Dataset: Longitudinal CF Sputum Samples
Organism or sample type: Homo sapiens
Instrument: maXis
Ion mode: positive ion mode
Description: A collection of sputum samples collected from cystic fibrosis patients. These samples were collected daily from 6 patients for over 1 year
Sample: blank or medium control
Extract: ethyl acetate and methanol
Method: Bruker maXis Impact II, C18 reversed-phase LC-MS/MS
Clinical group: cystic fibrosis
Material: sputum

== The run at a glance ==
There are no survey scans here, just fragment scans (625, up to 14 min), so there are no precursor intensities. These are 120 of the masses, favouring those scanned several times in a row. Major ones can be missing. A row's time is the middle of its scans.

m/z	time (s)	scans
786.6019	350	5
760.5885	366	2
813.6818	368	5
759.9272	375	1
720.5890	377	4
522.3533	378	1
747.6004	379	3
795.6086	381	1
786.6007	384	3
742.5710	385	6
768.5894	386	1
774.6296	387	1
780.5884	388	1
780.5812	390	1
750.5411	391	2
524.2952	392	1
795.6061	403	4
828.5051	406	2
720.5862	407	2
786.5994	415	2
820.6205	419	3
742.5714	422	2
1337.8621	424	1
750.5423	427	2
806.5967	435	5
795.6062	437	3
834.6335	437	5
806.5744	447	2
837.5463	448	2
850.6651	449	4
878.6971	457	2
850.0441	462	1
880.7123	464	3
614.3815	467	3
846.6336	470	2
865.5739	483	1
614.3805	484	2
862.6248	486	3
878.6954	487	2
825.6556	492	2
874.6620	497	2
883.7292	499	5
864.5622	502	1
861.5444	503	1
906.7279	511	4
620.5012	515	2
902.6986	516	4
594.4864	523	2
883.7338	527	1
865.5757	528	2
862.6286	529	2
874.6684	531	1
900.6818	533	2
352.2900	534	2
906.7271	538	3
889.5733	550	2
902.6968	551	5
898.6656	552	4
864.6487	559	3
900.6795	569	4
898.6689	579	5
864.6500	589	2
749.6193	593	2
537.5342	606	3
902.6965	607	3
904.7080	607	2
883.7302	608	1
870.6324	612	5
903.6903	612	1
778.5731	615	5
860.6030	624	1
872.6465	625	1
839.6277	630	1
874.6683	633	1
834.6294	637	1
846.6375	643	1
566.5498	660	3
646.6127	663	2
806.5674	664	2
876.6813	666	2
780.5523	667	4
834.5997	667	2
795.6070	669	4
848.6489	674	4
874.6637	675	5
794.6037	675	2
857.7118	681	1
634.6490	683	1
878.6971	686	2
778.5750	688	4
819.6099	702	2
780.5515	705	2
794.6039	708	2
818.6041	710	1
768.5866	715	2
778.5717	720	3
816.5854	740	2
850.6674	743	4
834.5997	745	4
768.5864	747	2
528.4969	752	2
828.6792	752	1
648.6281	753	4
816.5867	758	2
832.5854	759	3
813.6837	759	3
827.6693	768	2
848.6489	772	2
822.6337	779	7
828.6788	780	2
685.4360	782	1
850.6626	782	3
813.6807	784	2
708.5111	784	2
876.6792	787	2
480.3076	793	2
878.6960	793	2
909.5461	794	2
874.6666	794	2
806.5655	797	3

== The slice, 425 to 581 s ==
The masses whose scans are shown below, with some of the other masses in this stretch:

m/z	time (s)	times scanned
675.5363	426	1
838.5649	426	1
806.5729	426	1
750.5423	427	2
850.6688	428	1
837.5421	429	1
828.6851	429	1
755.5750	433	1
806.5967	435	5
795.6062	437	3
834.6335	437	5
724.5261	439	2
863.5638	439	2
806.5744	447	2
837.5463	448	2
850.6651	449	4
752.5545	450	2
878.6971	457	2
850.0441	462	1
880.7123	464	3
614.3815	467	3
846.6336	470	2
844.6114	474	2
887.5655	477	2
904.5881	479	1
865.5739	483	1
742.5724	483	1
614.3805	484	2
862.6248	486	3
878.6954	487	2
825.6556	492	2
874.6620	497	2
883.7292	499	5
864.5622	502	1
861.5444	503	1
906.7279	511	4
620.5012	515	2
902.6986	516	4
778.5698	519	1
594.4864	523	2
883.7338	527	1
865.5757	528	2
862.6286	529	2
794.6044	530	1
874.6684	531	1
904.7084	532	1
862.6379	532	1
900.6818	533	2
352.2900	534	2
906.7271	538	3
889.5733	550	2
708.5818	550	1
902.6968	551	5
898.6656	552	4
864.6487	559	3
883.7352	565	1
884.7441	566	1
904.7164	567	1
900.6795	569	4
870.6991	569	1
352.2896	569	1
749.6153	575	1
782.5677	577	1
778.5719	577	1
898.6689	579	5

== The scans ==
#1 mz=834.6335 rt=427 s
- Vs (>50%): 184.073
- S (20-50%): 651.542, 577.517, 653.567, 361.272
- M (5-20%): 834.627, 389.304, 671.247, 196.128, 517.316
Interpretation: Tentative composition C49H89NO7P+. A better scan would help confirm this. Confidence 0.62.
Fragment ions: 361.272 C23H37O3+; 389.304 C25H41O3+; 577.517 C37H69O4+; 834.627 precursor

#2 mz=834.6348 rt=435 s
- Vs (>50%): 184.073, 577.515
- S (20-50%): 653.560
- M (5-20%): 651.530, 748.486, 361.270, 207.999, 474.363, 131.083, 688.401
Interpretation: Tentative composition C49H89NO7P+.
Fragment ions: 207.999 C5H7NO6P+; 361.270 C23H37O3+; 577.515 C37H69O4+

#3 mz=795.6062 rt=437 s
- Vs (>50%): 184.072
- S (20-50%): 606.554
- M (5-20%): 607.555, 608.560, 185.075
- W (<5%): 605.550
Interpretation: Tentative composition C45H84N2O7P+. Another ion of the same compound would help confirm this. Confidence 0.52.

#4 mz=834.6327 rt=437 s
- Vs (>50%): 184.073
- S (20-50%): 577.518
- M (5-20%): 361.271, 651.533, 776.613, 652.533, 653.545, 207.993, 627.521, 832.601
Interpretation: Tentative composition C49H89NO7P+. A better scan would help confirm this. Confidence 0.72.
Fragment ions: 361.271 C23H37O3+; 577.518 C37H69O4+

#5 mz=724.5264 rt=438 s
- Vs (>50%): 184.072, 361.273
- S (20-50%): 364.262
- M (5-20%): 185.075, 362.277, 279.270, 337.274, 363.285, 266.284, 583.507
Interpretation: The ion is C41H75NO7P+. Confidence 1.00. Likely class: Glycerophospholipids.
Fragment ions: 266.284 C18H36N+; 279.270 C19H35O+; 337.274 C21H37O3+; 361.273 C23H37O3+; 583.507 C39H67O3+

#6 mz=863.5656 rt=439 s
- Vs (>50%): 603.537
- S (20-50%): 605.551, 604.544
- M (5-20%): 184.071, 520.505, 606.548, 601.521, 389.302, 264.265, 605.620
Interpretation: Likely the lipid PI 36:2 (C45H83O13P, [M+H]+). Confidence 0.74.
Fragment ions: 389.302 C25H41O3+; 601.521 C39H69O4+; 603.537 C39H71O4+; 605.551 C39H73O4+; 605.620 C41H81O2+

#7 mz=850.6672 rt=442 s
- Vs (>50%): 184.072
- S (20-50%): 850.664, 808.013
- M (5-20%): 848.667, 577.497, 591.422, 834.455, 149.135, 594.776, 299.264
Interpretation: ether phosphatidylcholine; PC O-42:5; C50H92NO7P; [M+H]+.

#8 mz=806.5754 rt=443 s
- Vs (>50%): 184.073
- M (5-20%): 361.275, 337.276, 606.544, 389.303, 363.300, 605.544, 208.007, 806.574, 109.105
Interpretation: Tentative composition C46H81NO8P+. A better scan would help confirm this. Confidence 0.69.
Fragment ions: 363.300 C20H44O3P+; 389.303 C25H41O3+; 606.544 C38H72NO4+; 806.574 precursor

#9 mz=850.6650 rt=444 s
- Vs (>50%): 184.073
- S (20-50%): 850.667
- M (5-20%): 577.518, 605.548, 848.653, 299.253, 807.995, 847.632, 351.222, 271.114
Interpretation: ether phosphatidylcholine; PC O-42:5; C50H92NO7P; [M+H]+.
Fragment ions: 577.518 C37H69O4+; 605.548 C39H73O4+; 850.667 precursor

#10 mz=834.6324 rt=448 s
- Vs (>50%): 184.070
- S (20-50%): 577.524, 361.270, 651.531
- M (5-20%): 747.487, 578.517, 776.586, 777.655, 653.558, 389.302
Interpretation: Tentative composition C49H89NO7P+. A better scan would help confirm this.

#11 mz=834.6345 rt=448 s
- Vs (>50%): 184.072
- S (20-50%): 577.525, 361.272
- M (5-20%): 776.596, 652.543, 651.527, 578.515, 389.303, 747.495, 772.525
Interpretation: Tentative composition C49H89NO7P+. A better scan would help confirm this. Confidence 0.73.
Fragment ions: 361.272 C23H37O3+; 389.303 C25H41O3+; 577.525 C34H74O4P+; 578.515 C36H68NO4+; 776.596 C46H83NO6P+ loss of C3H6O

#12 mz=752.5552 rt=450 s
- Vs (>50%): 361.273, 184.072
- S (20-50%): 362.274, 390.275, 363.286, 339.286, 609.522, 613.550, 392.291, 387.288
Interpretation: Tentative composition C41H80NNaO7P+. Another ion of the same compound would help confirm this. Confidence 0.88.
Fragment ions: 613.550 C39H74NaO3+

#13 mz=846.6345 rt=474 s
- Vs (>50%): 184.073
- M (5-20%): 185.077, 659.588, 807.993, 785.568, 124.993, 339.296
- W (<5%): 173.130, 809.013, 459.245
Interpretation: Tentative composition C48H90NNaO7P+. Another ion of the same compound would help confirm this. Confidence 0.68.

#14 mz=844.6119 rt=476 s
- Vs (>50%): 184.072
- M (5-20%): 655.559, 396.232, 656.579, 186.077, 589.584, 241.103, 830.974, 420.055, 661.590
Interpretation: Tentatively the lipid PC O-42:8 (C50H86NO7P, [M+H]+). A better scan would help confirm this. Confidence 0.55.

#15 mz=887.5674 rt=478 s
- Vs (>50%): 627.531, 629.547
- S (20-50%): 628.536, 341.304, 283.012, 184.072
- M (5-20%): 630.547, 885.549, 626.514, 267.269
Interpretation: Tentatively the lipid PI 38:4 (C47H83O13P, [M+H]+). Confidence 0.52.
Fragment ions: 267.269 C18H35O+; 283.012 C15H8O4P+; 341.304 C21H41O3+; 627.531 C41H71O4+; 629.547 C41H73O4+

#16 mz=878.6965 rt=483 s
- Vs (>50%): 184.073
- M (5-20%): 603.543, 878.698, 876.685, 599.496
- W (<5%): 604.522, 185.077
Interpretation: Ion C52H97NO7P+, likely [M+H]+ of C52H96NO7P; structure open. Confidence 0.74.
Fragment ions: 603.543 C36H76O4P+; 878.698 precursor

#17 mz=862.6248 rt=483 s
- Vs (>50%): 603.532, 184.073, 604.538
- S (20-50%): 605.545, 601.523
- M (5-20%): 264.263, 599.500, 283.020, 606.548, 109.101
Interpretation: Tentatively the lipid PC 42:6 (C50H88NO8P, [M+H]+). A better scan would help confirm this. Confidence 0.65.
Fragment ions: 109.101 C8H13+; 599.500 C39H67O4+; 601.523 C39H69O4+; 603.532 C39H71O4+

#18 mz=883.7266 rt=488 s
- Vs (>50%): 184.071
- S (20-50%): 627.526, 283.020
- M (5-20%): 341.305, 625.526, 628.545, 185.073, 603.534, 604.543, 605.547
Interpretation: Tentative composition C51H100N2O7P+.
Fragment ions: 604.543 C35H75NO4P+

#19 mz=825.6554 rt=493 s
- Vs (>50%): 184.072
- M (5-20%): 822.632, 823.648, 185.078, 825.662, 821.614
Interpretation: Tentatively the lipid PC O-40:4 (C48H90NO7P, [M+H]+). What was isolated is the M+1 isotope of that ion. Confidence 0.53.

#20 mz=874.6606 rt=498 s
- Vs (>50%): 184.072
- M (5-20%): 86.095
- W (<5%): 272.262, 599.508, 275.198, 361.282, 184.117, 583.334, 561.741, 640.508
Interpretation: Tentatively the lipid PC O-44:7 (C52H92NO7P, [M+H]+). A better scan would help confirm this. Confidence 0.67.

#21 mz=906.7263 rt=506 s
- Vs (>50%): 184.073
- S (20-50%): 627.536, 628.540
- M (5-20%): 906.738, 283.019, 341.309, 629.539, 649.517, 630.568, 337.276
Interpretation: Tentatively the lipid PC O-46:5 (C54H100NO7P, [M+H]+). A better scan would help confirm this. Confidence 0.69.
Fragment ions: 627.536 C41H71O4+; 628.540 C37H75NO4P+; 649.517 C36H74O7P+; 906.738 precursor

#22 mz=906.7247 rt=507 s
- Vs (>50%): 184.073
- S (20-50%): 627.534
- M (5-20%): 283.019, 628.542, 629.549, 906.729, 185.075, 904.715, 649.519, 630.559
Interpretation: Tentatively the lipid PC O-46:5 (C54H100NO7P, [M+H]+). A better scan would help confirm this. Confidence 0.68.
Fragment ions: 627.534 C41H71O4+; 628.542 C37H75NO4P+; 629.549 C41H73O4+; 630.559 C37H77NO4P+; 649.519 C36H74O7P+; 906.729 precursor

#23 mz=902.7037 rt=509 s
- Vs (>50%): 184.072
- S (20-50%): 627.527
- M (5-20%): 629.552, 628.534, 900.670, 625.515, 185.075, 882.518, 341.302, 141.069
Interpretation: Tentatively the lipid PC O-46:7 (C54H96NO7P, [M+H]+). A better scan would help confirm this. Confidence 0.65.
Fragment ions: 141.069 C11H9+; 341.302 C21H41O3+; 629.552 C41H73O4+

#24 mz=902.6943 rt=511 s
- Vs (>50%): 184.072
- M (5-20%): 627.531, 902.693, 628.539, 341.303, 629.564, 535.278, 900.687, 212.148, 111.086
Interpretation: Tentatively the lipid PC O-46:7 (C54H96NO7P, [M+H]+). A better scan would help confirm this. Confidence 0.63.
Fragment ions: 341.303 C21H41O3+; 535.278 C29H44O7P+; 627.531 C41H71O4+; 628.539 C37H75NO4P+

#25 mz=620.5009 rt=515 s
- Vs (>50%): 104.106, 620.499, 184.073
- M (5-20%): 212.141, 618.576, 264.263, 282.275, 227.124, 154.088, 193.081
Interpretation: Tentatively the lipid LPC O-26:1 (C34H70NO6P, [M+H]+). Confidence 0.52.
Fragment ions: 104.106 C5H14NO+; 620.499 precursor

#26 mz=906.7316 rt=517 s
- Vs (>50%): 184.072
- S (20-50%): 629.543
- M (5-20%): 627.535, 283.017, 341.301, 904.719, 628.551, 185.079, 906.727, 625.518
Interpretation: Ion C54H101NO7P+, likely [M+H]+ of C54H100NO7P; structure open. Confidence 0.87. Likely class: Glycerophospholipids. A better scan would help confirm this.
Fragment ions: 185.079 C9H13O4+; 341.301 C21H41O3+; 627.535 C41H71O4+; 906.727 precursor

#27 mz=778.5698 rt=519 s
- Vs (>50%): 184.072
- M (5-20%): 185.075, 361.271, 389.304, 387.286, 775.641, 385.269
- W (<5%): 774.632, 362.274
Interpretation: Tentative composition C45H81NO7P+. Confidence 0.76.
Fragment ions: 361.271 C23H37O3+; 387.286 C25H39O3+; 389.304 C25H41O3+

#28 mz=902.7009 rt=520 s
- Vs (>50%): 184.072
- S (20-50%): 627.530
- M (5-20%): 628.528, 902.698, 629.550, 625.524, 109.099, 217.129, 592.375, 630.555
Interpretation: Tentative composition C54H97NO7P+. A better scan would help confirm this. Confidence 0.72.
Fragment ions: 592.375 C33H55NO6P+; 628.528 C40H70NO4+; 629.550 C41H73O4+

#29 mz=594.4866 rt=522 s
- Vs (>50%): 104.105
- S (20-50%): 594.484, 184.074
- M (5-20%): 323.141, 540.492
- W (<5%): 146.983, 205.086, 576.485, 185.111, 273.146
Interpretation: Tentative composition C32H69NO6P+. Much of the strong signal is not assigned to this ion.

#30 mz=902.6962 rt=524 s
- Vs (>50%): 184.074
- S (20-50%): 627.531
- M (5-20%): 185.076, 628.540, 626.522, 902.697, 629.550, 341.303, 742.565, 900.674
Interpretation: Ion C54H97NO7P+, likely [M+H]+ of C54H96NO7P; structure open. Confidence 0.74.
Fragment ions: 341.303 C21H41O3+; 626.522 C37H73NO4P+; 627.531 C41H71O4+; 628.540 C37H75NO4P+; 629.550 C41H73O4+; 902.697 precursor

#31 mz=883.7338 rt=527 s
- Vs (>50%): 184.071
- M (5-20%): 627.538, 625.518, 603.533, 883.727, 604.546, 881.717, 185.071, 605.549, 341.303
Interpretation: Tentatively the lipid PC O-44:3 (C52H100NO7P, [M+H]+). What was isolated is the M+1 isotope of that ion. Confidence 0.52.

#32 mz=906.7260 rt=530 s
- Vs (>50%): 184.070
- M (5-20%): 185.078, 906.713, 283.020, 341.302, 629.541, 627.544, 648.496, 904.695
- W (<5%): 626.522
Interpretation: Tentative composition C54H101NO7P+.

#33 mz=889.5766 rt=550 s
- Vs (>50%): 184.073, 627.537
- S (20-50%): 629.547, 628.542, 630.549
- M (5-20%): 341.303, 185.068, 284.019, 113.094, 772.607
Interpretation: Unassigned.

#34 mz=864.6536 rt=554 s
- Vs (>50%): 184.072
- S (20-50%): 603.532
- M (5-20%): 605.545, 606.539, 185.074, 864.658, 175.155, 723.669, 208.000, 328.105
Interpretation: Ion C50H91NO8P+, likely [M+H]+ of C50H90NO8P; structure open. Confidence 0.92. Likely class: Glycerophospholipids. A better scan would help confirm this.
Fragment ions: 208.000 C5H7NO6P+; 603.532 C39H71O4+; 723.669 C49H87O3+

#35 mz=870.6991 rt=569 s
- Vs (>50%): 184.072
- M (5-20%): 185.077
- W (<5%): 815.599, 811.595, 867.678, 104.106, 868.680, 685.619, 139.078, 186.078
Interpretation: Ion C50H97NO8P+, likely [M+H]+ of C50H96NO8P; structure open. A better scan would help confirm this. Confidence 0.83.

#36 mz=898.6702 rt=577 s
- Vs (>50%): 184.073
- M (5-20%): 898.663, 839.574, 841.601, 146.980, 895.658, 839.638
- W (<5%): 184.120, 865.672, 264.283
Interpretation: Tentative composition C54H93NO7P+. A better scan would help confirm this. Confidence 0.71.
Fragment ions: 841.601 C51H86O7P+ loss of C3H7N; 898.663 precursor

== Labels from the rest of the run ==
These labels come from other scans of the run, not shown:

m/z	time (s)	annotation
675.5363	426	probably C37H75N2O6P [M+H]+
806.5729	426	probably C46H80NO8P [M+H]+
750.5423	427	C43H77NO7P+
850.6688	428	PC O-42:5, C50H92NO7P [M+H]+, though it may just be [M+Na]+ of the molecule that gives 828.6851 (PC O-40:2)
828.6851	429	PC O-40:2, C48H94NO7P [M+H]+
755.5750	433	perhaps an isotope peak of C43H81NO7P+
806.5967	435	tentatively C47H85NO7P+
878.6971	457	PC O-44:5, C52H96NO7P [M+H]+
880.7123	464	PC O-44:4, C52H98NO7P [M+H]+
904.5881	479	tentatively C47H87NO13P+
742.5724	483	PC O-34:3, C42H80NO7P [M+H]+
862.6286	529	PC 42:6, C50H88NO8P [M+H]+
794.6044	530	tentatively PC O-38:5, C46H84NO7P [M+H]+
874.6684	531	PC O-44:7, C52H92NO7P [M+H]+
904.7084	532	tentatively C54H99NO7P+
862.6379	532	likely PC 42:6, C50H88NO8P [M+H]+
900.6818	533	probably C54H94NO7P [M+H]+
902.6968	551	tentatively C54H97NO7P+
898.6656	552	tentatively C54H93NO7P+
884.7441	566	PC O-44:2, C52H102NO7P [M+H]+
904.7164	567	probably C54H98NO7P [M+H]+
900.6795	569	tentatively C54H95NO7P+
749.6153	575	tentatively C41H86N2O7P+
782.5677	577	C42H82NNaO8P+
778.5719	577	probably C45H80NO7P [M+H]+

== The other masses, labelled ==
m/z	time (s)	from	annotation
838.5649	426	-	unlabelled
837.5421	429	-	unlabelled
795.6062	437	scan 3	tentatively C45H84N2O7P+
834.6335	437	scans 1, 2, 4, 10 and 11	tentatively C49H89NO7P+
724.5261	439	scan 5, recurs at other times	C41H75NO7P+ (perhaps background, or a peak's tail)
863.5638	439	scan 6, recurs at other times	likely PI 36:2, C45H83O13P [M+H]+ (perhaps background, or a peak's tail)
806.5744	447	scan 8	tentatively C46H81NO8P+
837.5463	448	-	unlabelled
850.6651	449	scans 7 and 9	PC O-42:5, C50H92NO7P [M+H]+
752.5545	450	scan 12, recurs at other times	tentatively C41H80NNaO7P+ (perhaps background, or a peak's tail)
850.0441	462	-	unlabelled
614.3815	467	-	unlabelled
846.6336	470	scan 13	tentatively C48H90NNaO7P+
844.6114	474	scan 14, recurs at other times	tentatively PC O-42:8, C50H86NO7P [M+H]+ (perhaps background, or a peak's tail)
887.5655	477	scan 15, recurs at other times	tentatively PI 38:4, C47H83O13P [M+H]+ (perhaps background, or a peak's tail)
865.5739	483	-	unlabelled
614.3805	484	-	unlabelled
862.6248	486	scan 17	tentatively PC 42:6, C50H88NO8P [M+H]+
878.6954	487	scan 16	probably C52H96NO7P [M+H]+
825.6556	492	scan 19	perhaps an isotope peak of C48H91NO7P+
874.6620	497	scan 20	tentatively PC O-44:7, C52H92NO7P [M+H]+
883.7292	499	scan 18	tentatively C51H100N2O7P+
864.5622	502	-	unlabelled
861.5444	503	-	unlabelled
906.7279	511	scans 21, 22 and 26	tentatively PC O-46:5, C54H100NO7P [M+H]+
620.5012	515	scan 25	tentatively LPC O-26:1, C34H70NO6P [M+H]+
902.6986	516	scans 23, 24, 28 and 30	tentatively PC O-46:7, C54H96NO7P [M+H]+
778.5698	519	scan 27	tentatively C45H81NO7P+
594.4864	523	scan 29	tentatively C32H69NO6P+ (the spectrum may be mixed)
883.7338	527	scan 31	perhaps an isotope peak of C52H101NO7P+
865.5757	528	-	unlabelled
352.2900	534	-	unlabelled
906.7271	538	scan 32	tentatively C54H101NO7P+
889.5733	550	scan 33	unlabelled
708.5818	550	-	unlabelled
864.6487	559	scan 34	probably C50H90NO8P [M+H]+
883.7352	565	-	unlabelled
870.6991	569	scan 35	probably C50H96NO8P [M+H]+
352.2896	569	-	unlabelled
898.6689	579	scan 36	tentatively C54H93NO7P+